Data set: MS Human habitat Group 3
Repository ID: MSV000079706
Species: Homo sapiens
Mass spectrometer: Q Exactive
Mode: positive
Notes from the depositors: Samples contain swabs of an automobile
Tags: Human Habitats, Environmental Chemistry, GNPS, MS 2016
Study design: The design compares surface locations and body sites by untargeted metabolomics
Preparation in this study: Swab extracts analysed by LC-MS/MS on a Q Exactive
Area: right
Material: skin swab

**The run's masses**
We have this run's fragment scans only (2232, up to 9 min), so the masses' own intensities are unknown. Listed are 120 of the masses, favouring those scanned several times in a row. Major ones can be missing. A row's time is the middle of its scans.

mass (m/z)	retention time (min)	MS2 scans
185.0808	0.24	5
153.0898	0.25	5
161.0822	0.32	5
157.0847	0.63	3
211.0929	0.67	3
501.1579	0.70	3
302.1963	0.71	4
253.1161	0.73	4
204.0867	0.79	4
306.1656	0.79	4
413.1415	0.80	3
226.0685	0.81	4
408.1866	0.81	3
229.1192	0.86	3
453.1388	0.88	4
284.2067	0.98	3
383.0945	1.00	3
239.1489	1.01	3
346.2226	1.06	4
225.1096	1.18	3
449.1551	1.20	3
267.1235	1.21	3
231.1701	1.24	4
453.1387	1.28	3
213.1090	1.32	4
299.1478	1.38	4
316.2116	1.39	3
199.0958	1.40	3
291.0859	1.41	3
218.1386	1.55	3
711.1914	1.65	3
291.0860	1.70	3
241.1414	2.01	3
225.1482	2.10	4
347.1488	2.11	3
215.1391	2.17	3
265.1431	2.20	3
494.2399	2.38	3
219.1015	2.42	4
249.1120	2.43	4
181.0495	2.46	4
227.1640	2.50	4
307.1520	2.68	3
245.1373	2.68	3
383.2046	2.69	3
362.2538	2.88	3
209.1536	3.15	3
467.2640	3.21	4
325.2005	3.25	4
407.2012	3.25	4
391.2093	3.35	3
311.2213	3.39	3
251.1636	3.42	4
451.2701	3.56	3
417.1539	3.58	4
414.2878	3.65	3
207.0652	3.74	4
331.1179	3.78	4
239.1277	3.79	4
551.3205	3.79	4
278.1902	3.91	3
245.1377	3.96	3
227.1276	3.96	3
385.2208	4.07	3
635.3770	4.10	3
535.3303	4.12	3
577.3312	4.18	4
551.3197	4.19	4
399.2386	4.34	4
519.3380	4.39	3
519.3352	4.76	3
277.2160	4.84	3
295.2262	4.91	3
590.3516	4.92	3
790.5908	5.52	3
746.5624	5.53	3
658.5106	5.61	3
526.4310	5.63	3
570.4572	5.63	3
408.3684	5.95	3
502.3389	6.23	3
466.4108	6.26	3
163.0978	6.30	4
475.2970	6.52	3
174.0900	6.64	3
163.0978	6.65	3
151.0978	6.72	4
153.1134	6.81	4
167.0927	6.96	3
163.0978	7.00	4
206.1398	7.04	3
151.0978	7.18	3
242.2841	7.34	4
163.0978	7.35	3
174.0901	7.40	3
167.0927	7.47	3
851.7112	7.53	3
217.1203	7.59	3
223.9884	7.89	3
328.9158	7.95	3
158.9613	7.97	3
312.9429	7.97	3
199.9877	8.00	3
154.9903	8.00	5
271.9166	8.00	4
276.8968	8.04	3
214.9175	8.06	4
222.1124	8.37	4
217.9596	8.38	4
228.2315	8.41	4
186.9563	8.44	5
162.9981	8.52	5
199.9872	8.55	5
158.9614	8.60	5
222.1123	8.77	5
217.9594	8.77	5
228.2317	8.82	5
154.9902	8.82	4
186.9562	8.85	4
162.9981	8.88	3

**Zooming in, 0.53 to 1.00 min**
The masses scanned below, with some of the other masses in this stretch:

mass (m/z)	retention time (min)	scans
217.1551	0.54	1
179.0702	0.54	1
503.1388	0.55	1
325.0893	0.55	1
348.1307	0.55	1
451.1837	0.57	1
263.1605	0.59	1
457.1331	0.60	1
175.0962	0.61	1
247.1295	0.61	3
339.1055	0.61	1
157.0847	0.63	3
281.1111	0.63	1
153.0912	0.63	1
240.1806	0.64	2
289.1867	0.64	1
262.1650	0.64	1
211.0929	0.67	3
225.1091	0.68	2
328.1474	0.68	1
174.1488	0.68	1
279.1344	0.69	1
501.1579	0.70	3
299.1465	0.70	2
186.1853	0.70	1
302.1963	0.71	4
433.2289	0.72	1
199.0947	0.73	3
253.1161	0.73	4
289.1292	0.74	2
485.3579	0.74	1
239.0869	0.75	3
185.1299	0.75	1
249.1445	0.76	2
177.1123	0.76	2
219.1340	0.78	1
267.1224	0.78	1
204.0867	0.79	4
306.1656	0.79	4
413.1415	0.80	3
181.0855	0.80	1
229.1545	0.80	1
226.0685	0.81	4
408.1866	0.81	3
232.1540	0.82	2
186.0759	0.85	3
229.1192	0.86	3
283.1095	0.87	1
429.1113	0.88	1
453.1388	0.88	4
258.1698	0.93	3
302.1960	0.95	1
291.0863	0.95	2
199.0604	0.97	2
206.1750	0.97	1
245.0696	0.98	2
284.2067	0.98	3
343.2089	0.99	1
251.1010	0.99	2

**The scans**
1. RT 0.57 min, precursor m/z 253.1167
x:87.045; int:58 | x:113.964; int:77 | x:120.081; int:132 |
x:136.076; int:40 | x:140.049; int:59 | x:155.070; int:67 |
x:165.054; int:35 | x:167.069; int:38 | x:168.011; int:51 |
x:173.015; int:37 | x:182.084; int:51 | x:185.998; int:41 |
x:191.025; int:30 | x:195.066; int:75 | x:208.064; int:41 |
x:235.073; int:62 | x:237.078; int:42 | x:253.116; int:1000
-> By mass alone: 155.070 C8H11O3+, 136.076 C8H10NO+, 120.081 C8H10N+, 87.045 C4H7O2+.

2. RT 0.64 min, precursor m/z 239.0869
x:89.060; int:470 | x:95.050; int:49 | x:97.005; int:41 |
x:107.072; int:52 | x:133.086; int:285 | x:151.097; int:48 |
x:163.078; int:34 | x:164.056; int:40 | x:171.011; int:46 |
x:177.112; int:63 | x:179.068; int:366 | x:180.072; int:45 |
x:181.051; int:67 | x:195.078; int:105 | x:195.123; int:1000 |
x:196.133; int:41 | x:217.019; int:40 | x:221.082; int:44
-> Unassigned.

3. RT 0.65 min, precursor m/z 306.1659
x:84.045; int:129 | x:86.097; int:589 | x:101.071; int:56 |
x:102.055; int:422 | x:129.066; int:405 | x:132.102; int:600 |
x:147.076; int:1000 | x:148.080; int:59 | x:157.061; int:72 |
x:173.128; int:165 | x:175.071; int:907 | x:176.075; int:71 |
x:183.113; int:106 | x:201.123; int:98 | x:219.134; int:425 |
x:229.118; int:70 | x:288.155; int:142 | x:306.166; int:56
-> C12H24N3O6+; most likely C12H23N3O6 as [M+H]+. No structure assigned.
Chance of each structure for C12H23N3O6 [M+H]+:
  Ser-Ser-Leu, CC(C)CC(NC(=O)C(CO)NC(=O)C(N)CO)C(=O)O: 0.49
  Ser-Ser-Ile, CCC(C)C(NC(=O)C(CO)NC(=O)C(N)CO)C(=O)O: 0.10
  none of these: 0.41
Assigned peaks:
  84.045 C4H6NO+
  86.097 C5H12N+
  101.071 C4H9N2O+
  102.055 C4H8NO2+
  129.066 C5H9N2O2+ loss of C7H15NO4
  132.102 C6H14NO2+ loss of C6H10N2O4
  147.076 C5H11N2O3+ loss of C7H13NO3
  157.061 C6H9N2O3+ loss of C6H15NO3
  173.128 C8H17N2O2+ loss of C4H7NO4
  175.071 C6H11N2O4+ loss of C6H13NO2
  183.113 C9H15N2O2+ loss of C3H9NO4
  201.123 C9H17N2O3+ loss of C3H7NO3
  219.134 C9H19N2O4+ loss of C3H5NO2
  229.118 C10H17N2O4+ loss of C2H7NO2
  288.155 C12H22N3O5+ loss of H2O
  306.166 precursor

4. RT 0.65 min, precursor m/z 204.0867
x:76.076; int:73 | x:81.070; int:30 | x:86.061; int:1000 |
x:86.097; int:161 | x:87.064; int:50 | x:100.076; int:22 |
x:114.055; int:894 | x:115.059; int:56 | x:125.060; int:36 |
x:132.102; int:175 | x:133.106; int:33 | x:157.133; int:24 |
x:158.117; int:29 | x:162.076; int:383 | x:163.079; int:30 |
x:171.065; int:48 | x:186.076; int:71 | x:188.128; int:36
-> The ion is C8H14NO5+.
Assigned peaks:
  76.076 C3H10NO+ loss of C5H4O4
  86.061 C4H8NO+ loss of C4H6O4
  86.097 C5H12N+ loss of C3H2O5
  114.055 C5H8NO2+ loss of C3H6O3
  132.102 C6H14NO2+ loss of C2O3
  162.076 C6H12NO4+ loss of C2H2O
  186.076 C8H12NO4+ loss of H2O

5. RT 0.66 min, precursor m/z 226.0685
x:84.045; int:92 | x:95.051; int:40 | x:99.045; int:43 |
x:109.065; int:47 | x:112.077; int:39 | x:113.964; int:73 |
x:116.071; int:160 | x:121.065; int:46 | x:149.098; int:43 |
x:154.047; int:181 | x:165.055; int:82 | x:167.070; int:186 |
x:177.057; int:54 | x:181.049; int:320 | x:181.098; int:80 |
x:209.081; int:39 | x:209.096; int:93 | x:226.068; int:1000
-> The ion is C8H13NNaO5+. Another ion of the same compound would help confirm this.

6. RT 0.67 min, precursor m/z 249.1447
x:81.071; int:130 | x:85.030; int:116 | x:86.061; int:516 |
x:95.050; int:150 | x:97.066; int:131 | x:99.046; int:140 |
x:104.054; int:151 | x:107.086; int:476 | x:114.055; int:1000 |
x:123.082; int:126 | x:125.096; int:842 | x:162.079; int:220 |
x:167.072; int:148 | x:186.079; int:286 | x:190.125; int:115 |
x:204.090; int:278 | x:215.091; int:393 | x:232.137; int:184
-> By mass alone: 114.055 C5H8NO2+, 107.086 C8H11+, 86.061 C4H8NO+. Ranked ion formulas (unconfirmed): C10H21N2O5+, score 0.12.

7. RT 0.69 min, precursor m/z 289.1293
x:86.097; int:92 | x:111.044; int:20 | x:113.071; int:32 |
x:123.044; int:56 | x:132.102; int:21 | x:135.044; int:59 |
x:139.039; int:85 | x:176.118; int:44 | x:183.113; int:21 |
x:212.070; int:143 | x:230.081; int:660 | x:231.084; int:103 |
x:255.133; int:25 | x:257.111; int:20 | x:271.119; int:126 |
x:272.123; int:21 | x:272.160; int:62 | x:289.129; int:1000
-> The ion is C14H17N4O3+.
Assigned peaks:
  86.097 C5H12N+
  113.071 C5H9N2O+ loss of C9H8N2O2
  123.044 C7H7O2+ loss of C7H10N4O
  135.044 C8H7O2+ loss of C6H10N4O
  139.039 C7H7O3+ loss of C7H10N4
  176.118 C10H14N3+ loss of C4H3NO3
  212.070 C13H10NO2+ loss of CH7N3O
  230.081 C13H12NO3+ loss of CH5N3
  271.119 C14H15N4O2+ loss of H2O
  289.129 precursor

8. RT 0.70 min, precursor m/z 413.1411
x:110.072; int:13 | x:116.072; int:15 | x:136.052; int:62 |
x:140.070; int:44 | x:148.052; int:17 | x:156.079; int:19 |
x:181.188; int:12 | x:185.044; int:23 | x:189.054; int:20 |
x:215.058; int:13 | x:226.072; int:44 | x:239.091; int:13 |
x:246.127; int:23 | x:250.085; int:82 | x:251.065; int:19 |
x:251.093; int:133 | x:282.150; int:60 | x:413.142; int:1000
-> The ion is C17H26NaO10+. A better scan would help confirm this.

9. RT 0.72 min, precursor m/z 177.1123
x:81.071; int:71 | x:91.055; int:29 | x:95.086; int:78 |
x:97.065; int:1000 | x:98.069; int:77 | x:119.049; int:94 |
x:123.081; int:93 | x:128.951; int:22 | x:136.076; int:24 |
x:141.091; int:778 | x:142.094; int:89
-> C8H17O4+; most likely C8H16O4 as [M+H]+. No structure assigned.
Chance of each structure for C8H16O4 [M+H]+:
  CC(O)C1(O)CCC(O)OC1C (in silico): 0.18
  2,3-Dihydropyrenophorolic acid, CC(O)CCC(O)CCC(=O)O: 0.04
  none of these: 0.78
Assigned peaks:
  81.071 C6H9+
  95.086 C7H11+
  97.065 C6H9O+
  141.091 C8H13O2+ loss of 2 H2O

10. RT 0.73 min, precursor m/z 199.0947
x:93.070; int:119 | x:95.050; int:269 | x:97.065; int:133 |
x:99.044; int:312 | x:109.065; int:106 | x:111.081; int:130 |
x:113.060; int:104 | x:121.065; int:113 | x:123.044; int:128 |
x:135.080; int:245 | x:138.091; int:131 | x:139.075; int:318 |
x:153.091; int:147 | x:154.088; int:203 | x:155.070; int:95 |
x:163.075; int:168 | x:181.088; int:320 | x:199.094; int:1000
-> Comes out with scan 9, and together they fit one molecule, C8H16O4, as [M+H]+ there and [M+Na]+ here. From this scan alone: By mass alone: 123.044 C7H7O2+, 121.065 C8H9O+.

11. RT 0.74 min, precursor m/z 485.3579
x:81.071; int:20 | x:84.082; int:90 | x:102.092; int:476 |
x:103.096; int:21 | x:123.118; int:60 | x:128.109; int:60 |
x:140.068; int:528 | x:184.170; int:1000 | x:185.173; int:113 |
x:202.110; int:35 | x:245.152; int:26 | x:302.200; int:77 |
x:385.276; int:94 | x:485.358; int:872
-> C26H49N2O6+; most likely C26H48N2O6 as [M+H]+. No structure assigned. A better scan would help confirm this.
Chance of each structure for C26H48N2O6 [M+H]+:
  CC1(C)CC(OC(=O)CCC(=O)OC2CC(C)(C)N(CCO)C(C)(C)C2)CC(C)(C)N1CCO: 0.38
  CCON1C(C)(C)CC(OC(=O)CCC(=O)OC2CC(C)(C)N(OCC)C(C)(C)C2)CC1(C)C: 0.09
  CC1(C)CC(C(CC(=O)O)(C(=O)O)C2CC(C)(C)N(CCO)C(C)(C)C2)CC(C)(C)N1CCO: 0.04
  CC(C)C1CC(OC(=O)CCC(=O)OC2CC(C(C)C)N(O)C(C(C)C)C2)CC(C(C)C)N1O: 0.03
  CC(O)N1C(C)(C)CC(OC(=O)CCC(=O)OC2CC(C)(C)N(C(C)O)C(C)(C)C2)CC1(C)C: 0.03
  none of these: 0.43
Assigned peaks:
  102.092 C5H12NO+
  184.170 C11H22NO+
  485.358 precursor

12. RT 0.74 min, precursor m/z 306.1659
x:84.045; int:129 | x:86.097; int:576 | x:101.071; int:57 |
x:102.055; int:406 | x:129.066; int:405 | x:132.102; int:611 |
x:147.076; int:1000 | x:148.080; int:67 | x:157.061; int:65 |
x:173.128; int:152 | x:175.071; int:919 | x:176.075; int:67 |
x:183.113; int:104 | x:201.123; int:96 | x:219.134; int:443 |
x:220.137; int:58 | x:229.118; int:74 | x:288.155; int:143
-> C12H24N3O6+; most likely C12H23N3O6 as [M+H]+. No structure assigned.
Chance of each structure for C12H23N3O6 [M+H]+:
  Ser-Ser-Leu, CC(C)CC(NC(=O)C(CO)NC(=O)C(N)CO)C(=O)O: 0.49
  Ser-Ser-Ile, CCC(C)C(NC(=O)C(CO)NC(=O)C(N)CO)C(=O)O: 0.10
  none of these: 0.41
Assigned peaks:
  84.045 C4H6NO+
  86.097 C5H12N+
  101.071 C4H9N2O+
  102.055 C4H8NO2+
  129.066 C5H9N2O2+ loss of C7H15NO4
  132.102 C6H14NO2+ loss of C6H10N2O4
  147.076 C5H11N2O3+ loss of C7H13NO3
  157.061 C6H9N2O3+ loss of C6H15NO3
  173.128 C8H17N2O2+ loss of C4H7NO4
  175.071 C6H11N2O4+ loss of C6H13NO2
  183.113 C9H15N2O2+ loss of C3H9NO4
  201.123 C9H17N2O3+ loss of C3H7NO3
  219.134 C9H19N2O4+ loss of C3H5NO2
  229.118 C10H17N2O4+ loss of C2H7NO2
  288.155 C12H22N3O5+ loss of H2O

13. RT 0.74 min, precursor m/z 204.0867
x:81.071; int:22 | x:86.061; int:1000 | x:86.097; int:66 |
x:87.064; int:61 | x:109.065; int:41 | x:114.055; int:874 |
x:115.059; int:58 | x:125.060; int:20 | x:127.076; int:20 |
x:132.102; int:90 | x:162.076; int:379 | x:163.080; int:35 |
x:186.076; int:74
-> The ion is C8H14NO5+.
Assigned peaks:
  86.061 C4H8NO+ loss of C4H6O4
  86.097 C5H12N+ loss of C3H2O5
  109.065 C7H9O+ loss of CH5NO4
  114.055 C5H8NO2+ loss of C3H6O3
  132.102 C6H14NO2+ loss of C2O3
  162.076 C6H12NO4+ loss of C2H2O
  186.076 C8H12NO4+ loss of H2O

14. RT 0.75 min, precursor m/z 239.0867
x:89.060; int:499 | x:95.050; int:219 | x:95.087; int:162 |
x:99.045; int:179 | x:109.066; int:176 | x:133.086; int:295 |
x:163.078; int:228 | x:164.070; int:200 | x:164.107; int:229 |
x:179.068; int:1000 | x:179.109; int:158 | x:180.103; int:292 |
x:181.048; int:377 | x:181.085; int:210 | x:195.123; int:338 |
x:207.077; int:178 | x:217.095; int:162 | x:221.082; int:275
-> By mass alone: 95.050 C6H7O+.

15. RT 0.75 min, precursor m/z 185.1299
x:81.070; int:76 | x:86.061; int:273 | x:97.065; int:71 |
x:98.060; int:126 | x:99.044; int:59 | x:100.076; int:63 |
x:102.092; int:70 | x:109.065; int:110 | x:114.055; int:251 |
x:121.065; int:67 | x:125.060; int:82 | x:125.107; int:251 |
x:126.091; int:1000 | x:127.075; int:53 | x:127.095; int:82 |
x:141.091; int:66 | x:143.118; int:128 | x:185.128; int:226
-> C9H17N2O2+; most likely C9H16N2O2 as [M+H]+. No structure assigned.
Assigned peaks:
  81.070 C6H9+ loss of C3H8N2O2
  86.061 C4H8NO+ loss of C5H9NO
  97.065 C6H9O+ loss of C3H8N2O
  98.060 C5H8NO+ loss of C4H9NO
  99.044 C5H7O2+ loss of C4H10N2
  100.076 C5H10NO+ loss of C4H7NO
  102.092 C5H12NO+ loss of C4H5NO
  109.065 C7H9O+ loss of C2H8N2O
  114.055 C5H8NO2+ loss of C4H9N
  121.065 C8H9O+
  125.060 C7H9O2+ loss of C2H8N2
  126.091 C7H12NO+ loss of C2H5NO
  127.075 C7H11O2+ loss of C2H6N2
  141.091 C8H13O2+ loss of CH4N2
  143.118 C7H15N2O+ loss of C2H2O
  185.128 precursor

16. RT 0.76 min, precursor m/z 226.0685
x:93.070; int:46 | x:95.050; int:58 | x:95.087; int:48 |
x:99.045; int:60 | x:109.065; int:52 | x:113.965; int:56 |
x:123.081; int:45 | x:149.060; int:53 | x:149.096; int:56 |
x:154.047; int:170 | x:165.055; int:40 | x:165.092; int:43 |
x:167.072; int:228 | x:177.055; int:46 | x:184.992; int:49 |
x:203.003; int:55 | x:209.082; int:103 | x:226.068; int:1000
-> The ion is C8H13NNaO5+. Another ion of the same compound would help confirm this.

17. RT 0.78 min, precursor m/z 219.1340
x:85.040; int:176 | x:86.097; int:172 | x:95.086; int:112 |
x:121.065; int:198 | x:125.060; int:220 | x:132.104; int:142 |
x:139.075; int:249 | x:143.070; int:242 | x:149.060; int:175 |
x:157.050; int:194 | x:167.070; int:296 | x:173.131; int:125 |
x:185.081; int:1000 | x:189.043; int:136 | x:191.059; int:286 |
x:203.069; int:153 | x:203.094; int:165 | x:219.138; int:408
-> Ion formula probably C9H19N2O4+. Much of the strong signal is not assigned to this ion.

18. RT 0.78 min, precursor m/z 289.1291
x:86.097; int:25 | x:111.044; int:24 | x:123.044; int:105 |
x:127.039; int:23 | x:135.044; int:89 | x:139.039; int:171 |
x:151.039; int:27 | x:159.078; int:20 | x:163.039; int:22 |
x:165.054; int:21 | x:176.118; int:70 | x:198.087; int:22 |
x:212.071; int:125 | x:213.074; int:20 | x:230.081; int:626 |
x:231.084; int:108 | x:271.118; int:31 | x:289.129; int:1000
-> The ion is C14H17N4O3+.
Assigned peaks:
  86.097 C5H12N+
  123.044 C7H7O2+ loss of C7H10N4O
  135.044 C8H7O2+ loss of C6H10N4O
  139.039 C7H7O3+ loss of C7H10N4
  151.039 C8H7O3+ loss of C6H10N4
  176.118 C10H14N3+ loss of C4H3NO3
  212.071 C13H10NO2+ loss of CH7N3O
  230.081 C13H12NO3+ loss of CH5N3
  271.118 C14H15N4O2+ loss of H2O
  289.129 precursor

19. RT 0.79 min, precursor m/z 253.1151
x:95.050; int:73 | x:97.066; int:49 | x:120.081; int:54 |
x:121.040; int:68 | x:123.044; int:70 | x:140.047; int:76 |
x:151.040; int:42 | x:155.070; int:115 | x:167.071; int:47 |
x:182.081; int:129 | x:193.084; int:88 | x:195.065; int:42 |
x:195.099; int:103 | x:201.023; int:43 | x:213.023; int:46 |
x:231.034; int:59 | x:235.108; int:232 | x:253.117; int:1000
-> Ion formula probably C10H18N2NaO4+. Another ion of the same compound would help confirm this.
Assigned peaks:
  95.050 C6H7O+ loss of C4H11N2NaO3
  97.066 C6H9O+ loss of C4H9N2NaO3
  120.081 C8H10N+
  121.040 C6H5N2O+
  123.044 C7H7O2+
  151.040 C8H7O3+
  155.070 C8H11O3+ loss of C2H7N2NaO
  167.071 C9H11O3+
  182.081 C9H12NO3+
  193.084 C9H14NaO3+ loss of CH4N2O
  195.099 C9H16NaO3+ loss of CH2N2O
  253.117 precursor

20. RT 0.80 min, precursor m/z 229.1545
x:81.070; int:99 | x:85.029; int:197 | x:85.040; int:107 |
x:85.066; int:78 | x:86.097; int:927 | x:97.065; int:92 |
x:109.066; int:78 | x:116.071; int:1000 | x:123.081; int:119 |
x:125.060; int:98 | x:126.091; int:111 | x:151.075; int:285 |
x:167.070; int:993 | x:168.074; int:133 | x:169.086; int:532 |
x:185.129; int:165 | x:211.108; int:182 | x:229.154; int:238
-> C11H21N2O3+; most likely C11H20N2O3 as [M+H]+. No structure assigned.
Assigned peaks:
  81.070 C6H9+ loss of C5H12N2O3
  85.029 C4H5O2+ loss of C7H16N2O
  85.040 C3H5N2O+ loss of C8H16O2
  86.097 C5H12N+ loss of C6H9NO3
  97.065 C6H9O+ loss of C5H12N2O2
  116.071 C5H10NO2+ loss of C6H11NO
  125.060 C7H9O2+ loss of C4H12N2O
  126.091 C7H12NO+ loss of C4H9NO2
  151.075 C9H11O2+
  169.086 C9H13O3+ loss of C2H8N2
  185.129 C9H17N2O2+ loss of C2H4O
  229.154 precursor

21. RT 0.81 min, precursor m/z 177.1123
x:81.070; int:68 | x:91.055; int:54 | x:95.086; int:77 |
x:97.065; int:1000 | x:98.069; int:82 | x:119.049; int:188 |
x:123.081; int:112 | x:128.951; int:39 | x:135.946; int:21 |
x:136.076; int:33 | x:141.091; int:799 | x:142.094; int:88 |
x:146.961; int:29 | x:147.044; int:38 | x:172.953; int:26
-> C8H17O4+; most likely C8H16O4 as [M+H]+. No structure assigned.
Chance of each structure for C8H16O4 [M+H]+:
  CC(O)C1(O)CCC(O)OC1C (in silico): 0.18
  2,3-Dihydropyrenophorolic acid, CC(O)CCC(O)CCC(=O)O: 0.04
  none of these: 0.78
Assigned peaks:
  81.070 C6H9+
  91.055 C7H7+
  95.086 C7H11+
  97.065 C6H9O+
  141.091 C8H13O2+ loss of 2 H2O

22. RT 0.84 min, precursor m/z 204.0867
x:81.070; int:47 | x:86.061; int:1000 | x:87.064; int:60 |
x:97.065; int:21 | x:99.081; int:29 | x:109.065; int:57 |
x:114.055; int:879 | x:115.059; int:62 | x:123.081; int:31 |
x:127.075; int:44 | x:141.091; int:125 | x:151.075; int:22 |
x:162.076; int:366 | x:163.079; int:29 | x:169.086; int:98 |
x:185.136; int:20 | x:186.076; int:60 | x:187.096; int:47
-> The ion is C8H14NO5+.
Assigned peaks:
  81.070 C6H9+ loss of C2H5NO5
  86.061 C4H8NO+ loss of C4H6O4
  109.065 C7H9O+ loss of CH5NO4
  114.055 C5H8NO2+ loss of C3H6O3
  127.075 C7H11O2+ loss of CH3NO3
  162.076 C6H12NO4+ loss of C2H2O
  186.076 C8H12NO4+ loss of H2O

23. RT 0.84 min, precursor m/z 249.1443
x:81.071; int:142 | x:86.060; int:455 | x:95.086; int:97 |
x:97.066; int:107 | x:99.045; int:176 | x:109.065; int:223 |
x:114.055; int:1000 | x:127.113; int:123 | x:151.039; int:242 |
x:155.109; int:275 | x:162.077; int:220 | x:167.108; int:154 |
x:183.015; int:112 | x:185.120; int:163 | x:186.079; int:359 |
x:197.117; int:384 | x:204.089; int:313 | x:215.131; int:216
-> By mass alone: 114.055 C5H8NO2+, 86.060 C4H8NO+.

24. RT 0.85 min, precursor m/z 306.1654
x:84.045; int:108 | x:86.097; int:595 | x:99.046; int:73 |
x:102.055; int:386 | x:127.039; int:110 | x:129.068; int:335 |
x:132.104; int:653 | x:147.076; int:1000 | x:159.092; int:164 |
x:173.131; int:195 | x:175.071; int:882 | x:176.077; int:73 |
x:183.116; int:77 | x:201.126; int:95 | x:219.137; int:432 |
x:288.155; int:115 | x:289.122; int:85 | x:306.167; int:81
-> C12H24N3O6+; most likely C12H23N3O6 as [M+H]+. No structure assigned.
Chance of each structure for C12H23N3O6 [M+H]+:
  Ser-Ser-Leu, CC(C)CC(NC(=O)C(CO)NC(=O)C(N)CO)C(=O)O: 0.49
  Ser-Ser-Ile, CCC(C)C(NC(=O)C(CO)NC(=O)C(N)CO)C(=O)O: 0.10
  none of these: 0.41
Assigned peaks:
  84.045 C4H6NO+
  86.097 C5H12N+
  102.055 C4H8NO2+
  127.039 C6H7O3+ loss of C6H17N3O3
  147.076 C5H11N2O3+ loss of C7H13NO3
  159.092 C10H11N2+
  175.071 C6H11N2O4+ loss of C6H13NO2
  288.155 C12H22N3O5+ loss of H2O
  306.167 precursor

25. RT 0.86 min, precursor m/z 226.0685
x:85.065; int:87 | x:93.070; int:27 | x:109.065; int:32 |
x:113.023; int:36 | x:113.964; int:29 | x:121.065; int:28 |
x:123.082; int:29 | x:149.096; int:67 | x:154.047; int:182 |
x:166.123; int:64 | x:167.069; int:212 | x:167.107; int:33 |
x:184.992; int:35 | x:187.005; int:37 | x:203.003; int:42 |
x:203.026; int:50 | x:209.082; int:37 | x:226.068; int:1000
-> C8H13NNaO5+; most likely C8H13NO5 as [M+Na]+. No structure assigned. Another ion of the same compound would help confirm this.
Assigned peaks:
  85.065 C5H9O+ loss of C3H4NNaO4
  93.070 C7H9+ loss of CH4NNaO5
  109.065 C7H9O+ loss of CH4NNaO4
  113.023 C5H5O3+ loss of C3H8NNaO2
  121.065 C8H9O+
  154.047 C5H9NNaO3+ loss of C3H4O2
  167.069 C7H12NaO3+ loss of CHNO2
  226.068 precursor

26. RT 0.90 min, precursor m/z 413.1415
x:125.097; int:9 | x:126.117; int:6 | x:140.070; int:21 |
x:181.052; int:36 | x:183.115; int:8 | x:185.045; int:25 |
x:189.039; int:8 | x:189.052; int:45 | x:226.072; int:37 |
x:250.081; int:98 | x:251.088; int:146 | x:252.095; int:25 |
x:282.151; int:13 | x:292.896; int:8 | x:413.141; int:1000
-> C17H26NaO10+; most likely C17H26O10 as [M+Na]+. No structure assigned.
Chance of each structure for C17H26O10 [M+Na]+:
  COc1cc(CC(O)CO)cc(OC)c1OC1OC(CO)C(O)C(O)C1O: 0.48
  none of these: 0.52
Assigned peaks:
  185.045 C8H9O5+
  189.039 C7H9O6+
  189.052 C9H10NaO3+
  250.081 C11H15NaO5+•
  251.088 C11H16NaO5+ loss of C6H10O5
  413.141 precursor

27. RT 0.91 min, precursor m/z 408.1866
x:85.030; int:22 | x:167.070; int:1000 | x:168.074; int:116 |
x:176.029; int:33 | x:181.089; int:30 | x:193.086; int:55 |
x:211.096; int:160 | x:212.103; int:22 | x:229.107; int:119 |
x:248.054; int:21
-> Comes out with scan 26, and together they fit one molecule, C17H26O10, as [M+Na]+ there and [M+NH4]+ here. Tentatively COc1cc(CC(O)CO)cc(OC)c1OC1OC(CO)C(O)C(O)C1O or a related isomer (C17H26O10, [M+NH4]+).
Assigned peaks:
  167.070 C9H11O3+
  193.086 C11H13O3+
  211.096 C11H15O4+ loss of C6H15NO6
  229.107 C11H17O5+ loss of C6H13NO5

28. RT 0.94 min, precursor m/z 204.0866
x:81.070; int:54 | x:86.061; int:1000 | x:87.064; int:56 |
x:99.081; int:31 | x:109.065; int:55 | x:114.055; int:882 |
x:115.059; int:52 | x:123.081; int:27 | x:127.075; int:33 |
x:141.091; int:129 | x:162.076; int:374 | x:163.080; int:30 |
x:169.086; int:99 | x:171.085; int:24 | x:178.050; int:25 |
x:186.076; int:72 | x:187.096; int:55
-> Appears at about the same time as scan 25, and the two masses fit one molecule, C8H13NO5, as [M+Na]+ there and [M+H]+ here. That would make the ion C8H14NO5+.
Assigned peaks:
  81.070 C6H9+ loss of C2H5NO5
  86.061 C4H8NO+ loss of C4H6O4
  109.065 C7H9O+ loss of CH5NO4
  114.055 C5H8NO2+ loss of C3H6O3
  162.076 C6H12NO4+ loss of C2H2O
  186.076 C8H12NO4+ loss of H2O

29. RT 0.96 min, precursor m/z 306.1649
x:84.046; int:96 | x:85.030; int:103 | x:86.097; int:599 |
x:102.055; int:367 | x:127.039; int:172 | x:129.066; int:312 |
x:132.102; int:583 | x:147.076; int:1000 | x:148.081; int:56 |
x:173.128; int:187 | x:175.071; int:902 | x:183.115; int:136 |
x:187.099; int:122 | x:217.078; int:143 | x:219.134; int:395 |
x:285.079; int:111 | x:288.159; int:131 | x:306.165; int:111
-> C12H24N3O6+; most likely C12H23N3O6 as [M+H]+. No structure assigned.
Chance of each structure for C12H23N3O6 [M+H]+:
  Ser-Ser-Leu, CC(C)CC(NC(=O)C(CO)NC(=O)C(N)CO)C(=O)O: 0.14
  Ser-Ser-Ile, CCC(C)C(NC(=O)C(CO)NC(=O)C(N)CO)C(=O)O: 0.07
  none of these: 0.79
Assigned peaks:
  86.097 C5H12N+
  102.055 C4H8NO2+
  127.039 C6H7O3+ loss of C6H17N3O3
  129.066 C5H9N2O2+ loss of C7H15NO4
  132.102 C6H14NO2+ loss of C6H10N2O4
  147.076 C5H11N2O3+ loss of C7H13NO3
  173.128 C8H17N2O2+ loss of C4H7NO4
  175.071 C6H11N2O4+ loss of C6H13NO2
  219.134 C9H19N2O4+ loss of C3H5NO2
  306.165 precursor

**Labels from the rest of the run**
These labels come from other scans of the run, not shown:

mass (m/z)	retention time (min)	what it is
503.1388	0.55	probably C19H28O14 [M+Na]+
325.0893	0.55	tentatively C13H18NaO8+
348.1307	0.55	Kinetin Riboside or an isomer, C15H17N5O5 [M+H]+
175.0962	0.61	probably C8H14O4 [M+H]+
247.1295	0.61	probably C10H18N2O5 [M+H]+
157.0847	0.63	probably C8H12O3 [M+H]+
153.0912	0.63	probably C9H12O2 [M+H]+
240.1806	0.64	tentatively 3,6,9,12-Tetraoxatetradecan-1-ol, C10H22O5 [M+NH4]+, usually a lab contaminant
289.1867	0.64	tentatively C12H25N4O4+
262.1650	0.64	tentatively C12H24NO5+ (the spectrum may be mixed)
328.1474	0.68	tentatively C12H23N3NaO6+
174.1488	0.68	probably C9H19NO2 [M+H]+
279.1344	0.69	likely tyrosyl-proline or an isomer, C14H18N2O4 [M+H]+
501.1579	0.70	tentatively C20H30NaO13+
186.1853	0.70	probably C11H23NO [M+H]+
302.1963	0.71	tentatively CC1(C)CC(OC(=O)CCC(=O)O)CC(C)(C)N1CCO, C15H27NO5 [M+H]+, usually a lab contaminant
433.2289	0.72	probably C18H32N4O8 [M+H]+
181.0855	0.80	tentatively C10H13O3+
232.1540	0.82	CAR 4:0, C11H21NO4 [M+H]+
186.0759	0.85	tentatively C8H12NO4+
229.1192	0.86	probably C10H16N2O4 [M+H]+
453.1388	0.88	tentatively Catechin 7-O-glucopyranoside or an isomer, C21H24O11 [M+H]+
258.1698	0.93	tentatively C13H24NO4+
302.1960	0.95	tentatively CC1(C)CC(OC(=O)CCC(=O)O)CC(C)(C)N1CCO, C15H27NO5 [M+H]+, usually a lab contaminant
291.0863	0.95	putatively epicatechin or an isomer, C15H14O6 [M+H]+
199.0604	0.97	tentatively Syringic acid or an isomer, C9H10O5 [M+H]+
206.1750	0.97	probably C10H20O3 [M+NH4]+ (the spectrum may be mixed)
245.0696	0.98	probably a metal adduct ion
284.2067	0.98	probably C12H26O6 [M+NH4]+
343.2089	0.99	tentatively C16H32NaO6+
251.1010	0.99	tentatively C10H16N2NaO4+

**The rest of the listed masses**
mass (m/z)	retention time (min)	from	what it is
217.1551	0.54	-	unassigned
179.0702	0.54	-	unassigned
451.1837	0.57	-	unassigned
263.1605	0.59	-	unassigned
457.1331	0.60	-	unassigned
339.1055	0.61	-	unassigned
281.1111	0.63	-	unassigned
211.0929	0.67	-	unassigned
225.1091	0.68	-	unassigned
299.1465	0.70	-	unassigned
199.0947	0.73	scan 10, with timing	probably [M+Na]+ of the molecule that gives 177.1123 (C8H16O4)
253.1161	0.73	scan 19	tentatively C10H18N2NaO4+
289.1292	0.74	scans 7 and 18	C14H17N4O3+
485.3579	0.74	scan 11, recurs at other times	probably C26H48N2O6 [M+H]+ (perhaps background, or a peak's tail)
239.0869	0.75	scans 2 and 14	unassigned
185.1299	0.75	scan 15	probably C9H16N2O2 [M+H]+
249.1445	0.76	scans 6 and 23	unassigned
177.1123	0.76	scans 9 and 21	probably C8H16O4 [M+H]+
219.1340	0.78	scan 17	tentatively C9H19N2O4+ (the spectrum may be mixed)
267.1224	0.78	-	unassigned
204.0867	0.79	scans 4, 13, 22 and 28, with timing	probably [M+H]+ of the molecule that gives 226.0685 (C8H13NO5)
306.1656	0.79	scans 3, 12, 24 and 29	probably C12H23N3O6 [M+H]+
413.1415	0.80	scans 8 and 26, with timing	probably [M+Na]+ of the molecule that gives 408.1866 (tentatively COc1cc(CC(O)CO)cc(OC)c1OC1OC(CO)C(O)C(O)C1O or an isomer)
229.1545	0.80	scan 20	probably C11H20N2O3 [M+H]+
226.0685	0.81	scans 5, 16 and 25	probably C8H13NO5 [M+Na]+
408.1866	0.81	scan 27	tentatively COc1cc(CC(O)CO)cc(OC)c1OC1OC(CO)C(O)C(O)C1O or an isomer, C17H26O10 [M+NH4]+
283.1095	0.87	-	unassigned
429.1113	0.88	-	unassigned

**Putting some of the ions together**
- At 0.76 min, 2 masses probably come from one molecule, C8H16O4: 177.1123 [M+H]+ and 199.0947 [M+Na]+.
- At 0.81 min, 2 masses probably come from one molecule, C8H13NO5: 226.0685 [M+Na]+ and 204.0867 [M+H]+.
- At 0.81 min, 2 masses probably come from one molecule, tentatively COc1cc(CC(O)CO)cc(OC)c1OC1OC(CO)C(O)C(O)C1O or an isomer (C17H26O10): 408.1866 [M+NH4]+ and 413.1415 [M+Na]+.